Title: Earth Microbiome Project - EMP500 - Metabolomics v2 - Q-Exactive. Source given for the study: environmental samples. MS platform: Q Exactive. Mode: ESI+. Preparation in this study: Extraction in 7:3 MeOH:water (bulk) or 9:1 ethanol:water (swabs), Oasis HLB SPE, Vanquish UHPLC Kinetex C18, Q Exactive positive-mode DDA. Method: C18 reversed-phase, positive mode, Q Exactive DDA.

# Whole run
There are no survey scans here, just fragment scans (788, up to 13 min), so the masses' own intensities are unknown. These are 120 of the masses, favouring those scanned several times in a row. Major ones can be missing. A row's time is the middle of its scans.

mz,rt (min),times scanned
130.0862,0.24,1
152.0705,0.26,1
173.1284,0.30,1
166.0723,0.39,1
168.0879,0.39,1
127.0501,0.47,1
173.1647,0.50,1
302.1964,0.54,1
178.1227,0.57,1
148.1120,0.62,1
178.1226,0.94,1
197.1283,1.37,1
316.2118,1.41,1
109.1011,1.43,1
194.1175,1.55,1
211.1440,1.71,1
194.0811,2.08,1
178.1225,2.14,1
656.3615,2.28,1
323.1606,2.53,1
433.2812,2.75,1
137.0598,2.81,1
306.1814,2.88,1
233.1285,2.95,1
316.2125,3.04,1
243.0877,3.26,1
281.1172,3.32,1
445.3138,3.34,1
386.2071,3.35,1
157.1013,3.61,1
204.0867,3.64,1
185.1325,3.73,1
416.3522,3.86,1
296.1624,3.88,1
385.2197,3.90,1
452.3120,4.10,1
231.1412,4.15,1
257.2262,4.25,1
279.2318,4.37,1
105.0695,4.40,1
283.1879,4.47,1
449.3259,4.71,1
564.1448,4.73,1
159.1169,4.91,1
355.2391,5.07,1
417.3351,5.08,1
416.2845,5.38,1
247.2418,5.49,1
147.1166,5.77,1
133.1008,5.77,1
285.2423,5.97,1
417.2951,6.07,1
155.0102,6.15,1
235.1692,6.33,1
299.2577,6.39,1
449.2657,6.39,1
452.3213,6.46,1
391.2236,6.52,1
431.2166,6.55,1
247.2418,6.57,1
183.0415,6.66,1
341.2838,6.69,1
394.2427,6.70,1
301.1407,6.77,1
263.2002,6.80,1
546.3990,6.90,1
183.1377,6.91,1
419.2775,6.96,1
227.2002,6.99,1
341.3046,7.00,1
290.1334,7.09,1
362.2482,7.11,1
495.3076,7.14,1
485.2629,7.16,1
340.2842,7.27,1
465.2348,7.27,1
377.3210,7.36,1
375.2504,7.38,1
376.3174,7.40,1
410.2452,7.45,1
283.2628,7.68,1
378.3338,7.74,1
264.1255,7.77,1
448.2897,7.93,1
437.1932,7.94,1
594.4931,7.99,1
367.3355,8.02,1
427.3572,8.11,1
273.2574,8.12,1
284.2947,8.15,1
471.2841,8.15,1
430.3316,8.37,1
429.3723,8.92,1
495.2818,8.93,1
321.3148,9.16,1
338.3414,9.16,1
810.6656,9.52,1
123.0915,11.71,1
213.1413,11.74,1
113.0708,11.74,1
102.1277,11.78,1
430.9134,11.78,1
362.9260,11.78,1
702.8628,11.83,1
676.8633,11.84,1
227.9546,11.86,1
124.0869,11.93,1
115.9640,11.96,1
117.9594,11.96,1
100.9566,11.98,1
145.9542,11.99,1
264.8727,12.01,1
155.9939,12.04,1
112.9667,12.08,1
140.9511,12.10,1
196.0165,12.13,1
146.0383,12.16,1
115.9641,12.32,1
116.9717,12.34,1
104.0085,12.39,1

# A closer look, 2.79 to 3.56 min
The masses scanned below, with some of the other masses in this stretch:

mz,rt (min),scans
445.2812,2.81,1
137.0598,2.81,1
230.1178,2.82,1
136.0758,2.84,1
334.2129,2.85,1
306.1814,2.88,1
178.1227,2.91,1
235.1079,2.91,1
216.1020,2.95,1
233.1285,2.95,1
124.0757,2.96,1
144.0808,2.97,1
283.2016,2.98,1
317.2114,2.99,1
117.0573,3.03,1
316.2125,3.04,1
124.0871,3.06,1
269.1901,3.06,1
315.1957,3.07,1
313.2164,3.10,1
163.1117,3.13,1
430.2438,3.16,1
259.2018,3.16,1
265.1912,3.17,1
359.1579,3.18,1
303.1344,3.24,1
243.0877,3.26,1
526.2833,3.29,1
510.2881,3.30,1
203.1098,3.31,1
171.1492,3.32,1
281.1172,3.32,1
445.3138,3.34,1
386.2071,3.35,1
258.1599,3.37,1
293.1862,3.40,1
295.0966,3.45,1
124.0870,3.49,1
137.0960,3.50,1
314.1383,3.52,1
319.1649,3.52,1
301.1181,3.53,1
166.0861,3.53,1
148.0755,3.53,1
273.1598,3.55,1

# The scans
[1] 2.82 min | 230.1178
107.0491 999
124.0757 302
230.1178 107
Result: The ion is C14H16NO2+. Confidence 1.00.
Assigned peaks: 107.0491 = C7H7O+ (loss of C7H9NO) | 124.0757 = C7H10NO+ (loss of C7H6O) | 230.1178 = C14H16NO2+ (precursor)

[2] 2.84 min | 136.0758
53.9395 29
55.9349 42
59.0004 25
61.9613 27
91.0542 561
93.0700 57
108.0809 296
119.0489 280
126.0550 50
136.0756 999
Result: The ion is C8H10NO+. Confidence 1.00.
Assigned peaks: 91.0542 = C7H7+ (loss of CH3NO) | 93.0700 = C7H9+ (loss of HNCO) | 108.0809 = C7H10N+ (loss of CO) | 119.0489 = C8H7O+ (loss of NH3) | 136.0756 = C8H10NO+ (precursor)

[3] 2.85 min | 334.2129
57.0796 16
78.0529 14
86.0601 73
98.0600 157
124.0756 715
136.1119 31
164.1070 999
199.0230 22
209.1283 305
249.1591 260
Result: Likely formula C18H27N3O3 ([M+H]+, ion C18H28N3O3+). Confidence 0.92.
Assigned peaks: 86.0601 = C4H8NO+ | 98.0600 = C5H8NO+ | 124.0756 = C7H10NO+ | 164.1070 = C10H14NO+ (loss of C8H14N2O2) | 209.1283 = C11H17N2O2+ (loss of C7H11NO) | 249.1591 = C14H21N2O2+ (loss of C4H7NO)
Ranked candidates for C18H27N3O3 [M+H]+: O=C1CCCN1C=CCC(CCN1CCCC1=O)N1CCCC1=O (in silico) 0.07 | O=C1CCCN1C1CC(N2CCCC2=O)CC(N2CCCC2=O)C1 (in silico) 0.03 | none of these 0.90

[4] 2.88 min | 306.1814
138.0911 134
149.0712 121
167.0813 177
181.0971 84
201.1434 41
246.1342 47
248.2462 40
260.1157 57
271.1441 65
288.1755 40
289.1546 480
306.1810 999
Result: Ion formula probably C16H24N3O3+. Confidence 0.86.
Assigned peaks: 138.0911 = C8H12NO+ (loss of C8H12N2O2) | 149.0712 = C8H9N2O+ (loss of C8H15NO2) | 167.0813 = C8H11N2O2+ (loss of C8H13NO) | 181.0971 = C9H13N2O2+ (loss of C7H11NO) | 260.1157 = C14H16N2O3+• | 271.1441 = C16H19N2O2+ (loss of H2O + NH3) | 289.1546 = C16H21N2O3+ (loss of NH3) | 306.1810 = C16H24N3O3+ (precursor)

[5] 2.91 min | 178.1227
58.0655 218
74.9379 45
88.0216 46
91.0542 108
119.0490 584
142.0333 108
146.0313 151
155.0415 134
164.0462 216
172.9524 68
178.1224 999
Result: Likely formula C11H15NO ([M+H]+, ion C11H16NO+). Confidence 0.94.
Assigned peaks: 58.0655 = C3H8N+ (loss of C8H8O) | 91.0542 = C7H7+ (loss of C4H9NO) | 119.0490 = C8H7O+ (loss of C3H9N) | 178.1224 = C11H16NO+ (precursor)

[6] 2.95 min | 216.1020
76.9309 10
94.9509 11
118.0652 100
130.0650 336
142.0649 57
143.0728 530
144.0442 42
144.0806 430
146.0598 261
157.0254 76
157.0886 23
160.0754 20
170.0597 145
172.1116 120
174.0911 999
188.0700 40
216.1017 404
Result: The ion is C13H14NO2+. Confidence 1.00. Class: Indoles and derivatives.
Assigned peaks: 118.0652 = C8H8N+ (loss of C5H6O2) | 130.0650 = C9H8N+ (loss of C4H6O2) | 142.0649 = C10H8N+ (loss of C3H6O2) | 143.0728 = C10H9N+• | 144.0442 = C9H6NO+ (loss of C4H8O) | 144.0806 = C10H10N+ (loss of C3H4O2) | 146.0598 = C9H8NO+ (loss of C4H6O) | 170.0597 = C11H8NO+ (loss of C2H6O) | 172.1116 = C12H14N+ (loss of CO2) | 174.0911 = C11H12NO+ (loss of C2H2O) | 188.0700 = C11H10NO2+ (loss of C2H4) | 216.1017 = C13H14NO2+ (precursor)

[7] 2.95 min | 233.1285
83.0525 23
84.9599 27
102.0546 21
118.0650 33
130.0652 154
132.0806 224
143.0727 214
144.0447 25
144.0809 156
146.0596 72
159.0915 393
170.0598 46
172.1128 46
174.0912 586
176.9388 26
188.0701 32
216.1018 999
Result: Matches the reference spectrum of Tryptophan ethyl ester. Formula C13H16N2O2, ion [M+H]+, structure CCOC(=O)C(N)Cc1c[nH]c2ccccc12. Class: Organic acids and derivatives / Carboxylic acids and derivatives.
Assigned peaks: 102.0546 = C4H8NO2+ (piece *C(N)C(=O)OCC) | 118.0650 = C8H8N+ (piece *c1c[nH]c2ccccc12) | 130.0652 = C9H8N+ indolylmethyl (quinolinium) | 132.0806 = C9H10N+ (piece *Cc1c[nH]c2ccccc12) | 143.0727 = C10H9N+• | 144.0447 = C9H6NO+ (loss of C4H11NO) | 144.0809 = C10H10N+ (loss of C3H7NO2) | 146.0596 = C9H8NO+ (loss of C4H9NO) | 159.0915 = C10H11N2+ tryptophan immonium | 170.0598 = C11H8NO+ | 172.1128 = C12H14N+ (loss of CH3NO2) | 174.0912 = C11H12NO+ (loss of C2H5NO) | 188.0701 = C11H10NO2+ (loss of C2H7N) | 216.1018 = C13H14NO2+ (loss of NH3)

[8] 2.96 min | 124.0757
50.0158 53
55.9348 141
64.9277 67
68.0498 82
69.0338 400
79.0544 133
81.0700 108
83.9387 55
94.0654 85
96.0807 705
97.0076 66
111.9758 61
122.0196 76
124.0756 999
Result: The ion is C7H10NO+. Confidence 1.00.
Assigned peaks: 68.0498 = C4H6N+ (loss of C3H4O) | 69.0338 = C4H5O+ (loss of C3H5N) | 79.0544 = C6H7+ (loss of CH3NO) | 81.0700 = C6H9+ (loss of HNCO) | 94.0654 = C6H8N+ (loss of CH2O) | 96.0807 = C6H10N+ (loss of CO) | 124.0756 = C7H10NO+ (precursor)

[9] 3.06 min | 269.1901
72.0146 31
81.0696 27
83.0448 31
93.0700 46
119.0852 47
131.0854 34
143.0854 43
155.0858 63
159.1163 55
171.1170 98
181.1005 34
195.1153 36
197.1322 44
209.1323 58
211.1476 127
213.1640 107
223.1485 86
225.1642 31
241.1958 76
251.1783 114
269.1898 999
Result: The ion is C19H25O+. Confidence 1.00.
Assigned peaks: 81.0696 = C6H9+ (loss of C13H16O) | 93.0700 = C7H9+ (loss of C12H16O) | 119.0852 = C9H11+ (loss of C10H14O) | 131.0854 = C10H11+ (loss of C9H14O) | 143.0854 = C11H11+ (loss of C8H14O) | 155.0858 = C12H11+ (loss of C7H14O) | 159.1163 = C12H15+ (loss of C7H10O) | 171.1170 = C13H15+ (loss of C6H10O) | 181.1005 = C14H13+ (loss of C5H12O) | 197.1322 = C15H17+ (loss of C4H8O) | 209.1323 = C16H17+ (loss of C3H8O) | 211.1476 = C16H19+ (loss of C3H6O) | 213.1640 = C16H21+ (loss of C3H4O) | 223.1485 = C17H19+ (loss of C2H6O) | 225.1642 = C17H21+ (loss of C2H4O) | 241.1958 = C18H25+ (loss of CO) | 269.1898 = C19H25O+ (precursor)

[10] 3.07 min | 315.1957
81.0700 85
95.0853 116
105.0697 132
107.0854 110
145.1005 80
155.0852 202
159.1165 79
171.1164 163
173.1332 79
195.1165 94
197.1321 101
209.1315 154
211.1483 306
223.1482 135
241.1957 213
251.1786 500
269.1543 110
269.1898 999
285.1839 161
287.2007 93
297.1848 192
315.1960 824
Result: The ion is C20H27O3+. Confidence 1.00. Class: Prenol lipids.
Assigned peaks: 81.0700 = C6H9+ | 95.0853 = C7H11+ | 105.0697 = C8H9+ | 107.0854 = C8H11+ | 145.1005 = C11H13+ (loss of C9H14O3) | 155.0852 = C12H11+ (loss of C8H16O3) | 159.1165 = C12H15+ (loss of C8H12O3) | 171.1164 = C13H15+ (loss of C7H12O3) | 173.1332 = C13H17+ (loss of C7H10O3) | 195.1165 = C15H15+ (loss of C5H12O3) | 197.1321 = C15H17+ (loss of C5H10O3) | 209.1315 = C16H17+ (loss of C4H10O3) | 211.1483 = C16H19+ (loss of C4H8O3) | 223.1482 = C17H19+ (loss of C3H8O3) | 241.1957 = C18H25+ (loss of C2H2O3) | 251.1786 = C19H23+ (loss of CH2O2 + H2O) | 269.1543 = C18H21O2+ (loss of C2H6O) | 269.1898 = C19H25O+ (loss of CH2O2) | 285.1839 = C19H25O2+ (loss of CH2O) | 287.2007 = C19H27O2+ (loss of CO) | 297.1848 = C20H25O2+ (loss of H2O) | 315.1960 = C20H27O3+ (precursor)

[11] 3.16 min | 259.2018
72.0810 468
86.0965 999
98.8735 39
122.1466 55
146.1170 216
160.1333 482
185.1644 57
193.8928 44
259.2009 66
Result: Likely formula C13H26N2O3 ([M+H]+, ion C13H27N2O3+). Confidence 0.99. Class: Carboxylic acids and derivatives.
Assigned peaks: 72.0810 = C4H10N+ (loss of C9H17NO3) | 86.0965 = C5H12N+ (loss of C8H15NO3) | 146.1170 = C7H16NO2+ (loss of C6H11NO) | 160.1333 = C8H18NO2+ (loss of C5H9NO) | 185.1644 = C10H21N2O+ (loss of C3H6O2) | 259.2009 = C13H27N2O3+ (precursor)
Ranked candidates for C13H26N2O3 [M+H]+: CCOC(=O)C(NC(=O)C(N)C(C)C)C(C)CC (in silico) 0.13 | none of these 0.87

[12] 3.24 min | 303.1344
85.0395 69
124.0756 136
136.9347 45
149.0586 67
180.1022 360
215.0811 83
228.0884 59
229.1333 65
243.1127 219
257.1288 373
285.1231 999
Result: Ion formula probably C16H19N2O4+. Confidence 0.53.
Assigned peaks: 85.0395 = C3H5N2O+ | 124.0756 = C7H10NO+ (loss of C9H9NO3) | 180.1022 = C10H14NO2+ (loss of C6H5NO2) | 215.0811 = C12H11N2O2+ (loss of C4H8O2) | 229.1333 = C14H17N2O+ (loss of C2H2O3) | 243.1127 = C14H15N2O2+ (loss of C2H4O2) | 257.1288 = C15H17N2O2+ (loss of CH2O2) | 285.1231 = C16H17N2O3+ (loss of H2O)

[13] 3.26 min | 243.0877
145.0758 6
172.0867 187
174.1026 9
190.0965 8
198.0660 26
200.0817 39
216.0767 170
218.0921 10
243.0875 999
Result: Neutral formula C12H10N4O2 ([M+H]+); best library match lumichrome, SMILES Cc1cc2nc3nc(O)nc(O)c3nc2cc1C. Belongs to Organoheterocyclic compounds / Pteridines and derivatives.
Assigned peaks: 172.0867 = C10H10N3+ (loss of C2HNO2) | 198.0660 = C11H8N3O+ (loss of CH3NO) | 200.0817 = C11H10N3O+ (loss of HNCO) | 216.0767 = C11H10N3O2+ (loss of HCN) | 243.0875 = C12H11N4O2+ (precursor)

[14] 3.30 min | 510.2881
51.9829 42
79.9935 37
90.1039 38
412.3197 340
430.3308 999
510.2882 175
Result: The ion is C27H44NO6S+. Confidence 0.95. Class: Steroids and steroid derivatives.
Assigned peaks: 412.3197 = C27H42NO2+ (loss of H2O4S) | 430.3308 = C27H44NO3+ (loss of SO3) | 510.2882 = C27H44NO6S+ (precursor)

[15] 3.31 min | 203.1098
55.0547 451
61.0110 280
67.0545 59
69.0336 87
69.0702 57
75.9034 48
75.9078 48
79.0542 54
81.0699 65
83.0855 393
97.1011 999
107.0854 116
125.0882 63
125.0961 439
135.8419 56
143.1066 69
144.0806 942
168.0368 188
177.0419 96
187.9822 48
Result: The ion is C10H19O2S+. Confidence 0.98.
Assigned peaks: 55.0547 = C4H7+ (loss of C6H12O2S) | 61.0110 = C2H5S+ (loss of C8H14O2) | 67.0545 = C5H7+ (loss of C5H12O2S) | 69.0336 = C4H5O+ (loss of C6H14OS) | 69.0702 = C5H9+ (loss of C5H10O2S) | 79.0542 = C6H7+ | 81.0699 = C6H9+ (loss of C4H10O2S) | 83.0855 = C6H11+ (loss of C4H8O2S) | 97.1011 = C7H13+ (loss of C3H6O2S) | 107.0854 = C8H11+ | 125.0961 = C8H13O+ (loss of C2H6OS) | 143.1066 = C8H15O2+ (loss of C2H4S)

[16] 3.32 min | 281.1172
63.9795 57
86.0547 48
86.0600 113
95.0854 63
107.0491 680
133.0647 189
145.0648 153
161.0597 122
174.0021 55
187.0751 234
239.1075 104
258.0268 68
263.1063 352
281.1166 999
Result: The ion is C18H17O3+. Confidence 1.00.
Assigned peaks: 95.0854 = C7H11+ (loss of C11H6O3) | 107.0491 = C7H7O+ (loss of C11H10O2) | 133.0647 = C9H9O+ (loss of C9H8O2) | 145.0648 = C10H9O+ (loss of C8H8O2) | 161.0597 = C10H9O2+ (loss of C8H8O) | 187.0751 = C12H11O2+ (loss of C6H6O) | 239.1075 = C16H15O2+ (loss of C2H2O) | 263.1063 = C18H15O2+ (loss of H2O) | 281.1166 = C18H17O3+ (precursor)

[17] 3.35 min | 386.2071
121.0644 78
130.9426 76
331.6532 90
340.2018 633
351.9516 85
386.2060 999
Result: Likely formula C21H27N3O4 ([M+H]+, ion C21H28N3O4+). Confidence 0.82.
Assigned peaks: 121.0644 = C8H9O+ | 340.2018 = C20H26N3O2+ (loss of CH2O2) | 386.2060 = C21H28N3O4+ (precursor)
Ranked candidates for C21H27N3O4 [M+H]+: O=C(NC1CCN2C(=O)N(C3CCCCC3)C(=O)C2C1)C(O)c1ccccc1 0.21 | none of these 0.79

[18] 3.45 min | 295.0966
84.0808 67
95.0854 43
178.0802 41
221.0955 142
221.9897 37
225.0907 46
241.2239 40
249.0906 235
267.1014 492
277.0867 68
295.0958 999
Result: Level 4: C18H15O4+.
Assigned peaks: 221.0955 = C16H13O+ (loss of C2H2O3) | 225.0907 = C15H13O2+ (loss of C3H2O2) | 249.0906 = C17H13O2+ (loss of CH2O2) | 267.1014 = C17H15O3+ (loss of CO) | 277.0867 = C18H13O3+ (loss of H2O) | 295.0958 = C18H15O4+ (precursor)

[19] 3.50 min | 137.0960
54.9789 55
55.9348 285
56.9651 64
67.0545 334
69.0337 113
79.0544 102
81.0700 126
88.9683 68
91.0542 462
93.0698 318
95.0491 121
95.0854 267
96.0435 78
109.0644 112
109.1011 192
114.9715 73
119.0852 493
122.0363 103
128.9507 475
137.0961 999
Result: The ion is C9H13O+. Confidence 1.00.
Assigned peaks: 67.0545 = C5H7+ (loss of C4H6O) | 69.0337 = C4H5O+ (loss of C5H8) | 79.0544 = C6H7+ (loss of C3H6O) | 81.0700 = C6H9+ (loss of C3H4O) | 91.0542 = C7H7+ (loss of C2H6O) | 93.0698 = C7H9+ (loss of C2H4O) | 95.0491 = C6H7O+ (loss of C3H6) | 95.0854 = C7H11+ (loss of C2H2O) | 109.0644 = C7H9O+ (loss of C2H4) | 109.1011 = C8H13+ (loss of CO) | 119.0852 = C9H11+ (loss of H2O) | 137.0961 = C9H13O+ (precursor)

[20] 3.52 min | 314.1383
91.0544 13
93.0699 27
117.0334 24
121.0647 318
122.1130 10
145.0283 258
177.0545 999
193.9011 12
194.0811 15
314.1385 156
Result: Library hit: feruloyltyramine; C18H19NO4; [M+H]+; COc1cc(C=CC(=O)NCCc2ccc(O)cc2)ccc1O.
Assigned peaks: 91.0544 = C7H7+ benzyl/tropylium | 93.0699 = C7H9+ | 117.0334 = C8H5O+ (loss of C10H15NO3) | 121.0647 = C8H9O+ (piece *CCc1ccc(O)cc1) | 145.0283 = C9H5O2+ (loss of C9H15NO2) | 177.0545 = C10H9O3+ feruloyl acylium | 194.0811 = C10H12NO3+ (piece *NC(=O)C=Cc1ccc(O)c(OC)c1) | 314.1385 = C18H20NO4+ (precursor)

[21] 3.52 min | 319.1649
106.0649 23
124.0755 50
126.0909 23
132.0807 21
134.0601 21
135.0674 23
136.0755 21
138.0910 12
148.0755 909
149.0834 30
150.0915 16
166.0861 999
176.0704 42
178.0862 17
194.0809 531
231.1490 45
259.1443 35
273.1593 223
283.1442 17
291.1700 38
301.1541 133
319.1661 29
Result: Likely formula C17H22N2O4 ([M+H]+, ion C17H23N2O4+). Confidence 0.95.
Assigned peaks: 124.0755 = C7H10NO+ (loss of C10H13NO3) | 148.0755 = C9H10NO+ (loss of C8H13NO3) | 166.0861 = C9H12NO2+ (loss of C8H11NO2) | 176.0704 = C10H10NO2+ (loss of C7H13NO2) | 194.0809 = C10H12NO3+ (loss of C7H11NO) | 231.1490 = C14H19N2O+ (loss of C3H4O3) | 273.1593 = C16H21N2O2+ (loss of CH2O2) | 301.1541 = C17H21N2O3+ (loss of H2O) | 319.1661 = C17H23N2O4+ (precursor)

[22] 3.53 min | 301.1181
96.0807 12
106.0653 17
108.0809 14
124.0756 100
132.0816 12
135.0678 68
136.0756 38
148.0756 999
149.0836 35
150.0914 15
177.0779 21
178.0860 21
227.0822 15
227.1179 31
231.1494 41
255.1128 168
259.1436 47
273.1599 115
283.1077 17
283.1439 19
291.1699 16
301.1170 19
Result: Likely formula C16H16N2O4 ([M+H]+, ion C16H17N2O4+). Confidence 0.86.
Assigned peaks: 124.0756 = C7H10NO+ (loss of C9H7NO3) | 148.0756 = C9H10NO+ (loss of C7H7NO3) | 255.1128 = C15H15N2O2+ (loss of CH2O2) | 301.1170 = C16H17N2O4+ (precursor)

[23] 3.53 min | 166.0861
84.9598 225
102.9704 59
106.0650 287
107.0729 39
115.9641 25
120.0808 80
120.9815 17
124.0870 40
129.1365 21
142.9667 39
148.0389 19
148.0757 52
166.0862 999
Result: Likely formula C9H11NO2 ([M+H]+, ion C9H12NO2+). Confidence 0.91.
Assigned peaks: 106.0650 = C7H8N+ (loss of C2H4O2) | 107.0729 = C7H9N+• | 120.0808 = C8H10N+ (loss of CH2O2) | 148.0757 = C9H10NO+ (loss of H2O) | 166.0862 = C9H12NO2+ (precursor)
Ranked candidates for C9H11NO2 [M+H]+: 3-(4-Aminophenyl)propionic acid, Nc1ccc(CCC(=O)O)cc1 0.42 | 3-(3-aminophenyl)propanoic acid, Nc1cccc(CCC(=O)O)c1 0.03 | none of these 0.55

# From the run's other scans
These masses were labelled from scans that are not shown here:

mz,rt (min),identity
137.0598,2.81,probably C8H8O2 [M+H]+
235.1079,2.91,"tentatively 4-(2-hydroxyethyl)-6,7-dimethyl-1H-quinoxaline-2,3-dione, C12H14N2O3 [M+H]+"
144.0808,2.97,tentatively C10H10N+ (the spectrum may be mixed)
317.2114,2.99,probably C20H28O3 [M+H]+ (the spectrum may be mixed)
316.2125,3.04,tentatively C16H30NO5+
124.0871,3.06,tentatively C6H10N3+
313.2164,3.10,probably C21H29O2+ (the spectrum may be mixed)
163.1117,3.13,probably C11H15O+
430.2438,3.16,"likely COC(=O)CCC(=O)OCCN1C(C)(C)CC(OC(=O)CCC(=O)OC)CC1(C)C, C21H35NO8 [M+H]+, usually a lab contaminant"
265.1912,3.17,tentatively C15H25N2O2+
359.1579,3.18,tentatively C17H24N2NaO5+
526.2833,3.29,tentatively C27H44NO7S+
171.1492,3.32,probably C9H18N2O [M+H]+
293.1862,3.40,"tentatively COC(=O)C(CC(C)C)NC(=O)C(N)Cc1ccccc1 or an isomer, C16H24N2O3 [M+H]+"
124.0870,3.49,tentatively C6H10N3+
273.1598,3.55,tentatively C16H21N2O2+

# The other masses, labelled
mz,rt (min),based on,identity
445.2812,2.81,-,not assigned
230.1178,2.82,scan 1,C14H16NO2+
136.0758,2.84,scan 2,C8H10NO+
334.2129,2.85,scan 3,probably C18H27N3O3 [M+H]+
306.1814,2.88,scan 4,tentatively C16H24N3O3+
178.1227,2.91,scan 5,probably C11H15NO [M+H]+
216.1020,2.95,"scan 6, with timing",probably [M+H-NH3]+ of the molecule that gives 233.1285 (putatively Tryptophan ethyl ester)
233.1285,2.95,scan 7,"putatively Tryptophan ethyl ester, C13H16N2O2 [M+H]+"
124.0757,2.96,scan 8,C7H10NO+
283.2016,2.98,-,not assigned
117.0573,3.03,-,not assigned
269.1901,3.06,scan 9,C19H25O+
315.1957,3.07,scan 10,C20H27O3+
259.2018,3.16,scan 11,probably C13H26N2O3 [M+H]+
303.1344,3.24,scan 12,tentatively C16H19N2O4+
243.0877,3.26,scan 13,"putatively lumichrome, C12H10N4O2 [M+H]+"
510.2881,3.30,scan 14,C27H44NO6S+
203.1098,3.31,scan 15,C10H19O2S+
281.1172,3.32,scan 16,C18H17O3+
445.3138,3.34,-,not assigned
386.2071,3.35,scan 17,probably C21H27N3O4 [M+H]+
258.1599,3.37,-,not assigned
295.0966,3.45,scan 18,C18H15O4+
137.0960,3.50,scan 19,C9H13O+
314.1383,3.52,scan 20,"putatively feruloyltyramine, C18H19NO4 [M+H]+"
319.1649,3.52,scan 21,probably C17H22N2O4 [M+H]+
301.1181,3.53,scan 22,probably C16H16N2O4 [M+H]+
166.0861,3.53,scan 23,probably C9H11NO2 [M+H]+
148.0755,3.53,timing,probably [M+H-H2O]+ of the molecule that gives 166.0861 (C9H11NO2)

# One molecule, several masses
- At 2.95 min, 2 masses probably come from one molecule, putatively Tryptophan ethyl ester (C13H16N2O2): 233.1285 [M+H]+ and 216.1020 [M+H-NH3]+.
- At 3.53 min, 2 masses probably come from one molecule, C9H11NO2: 166.0861 [M+H]+ and 148.0755 [M+H-H2O]+.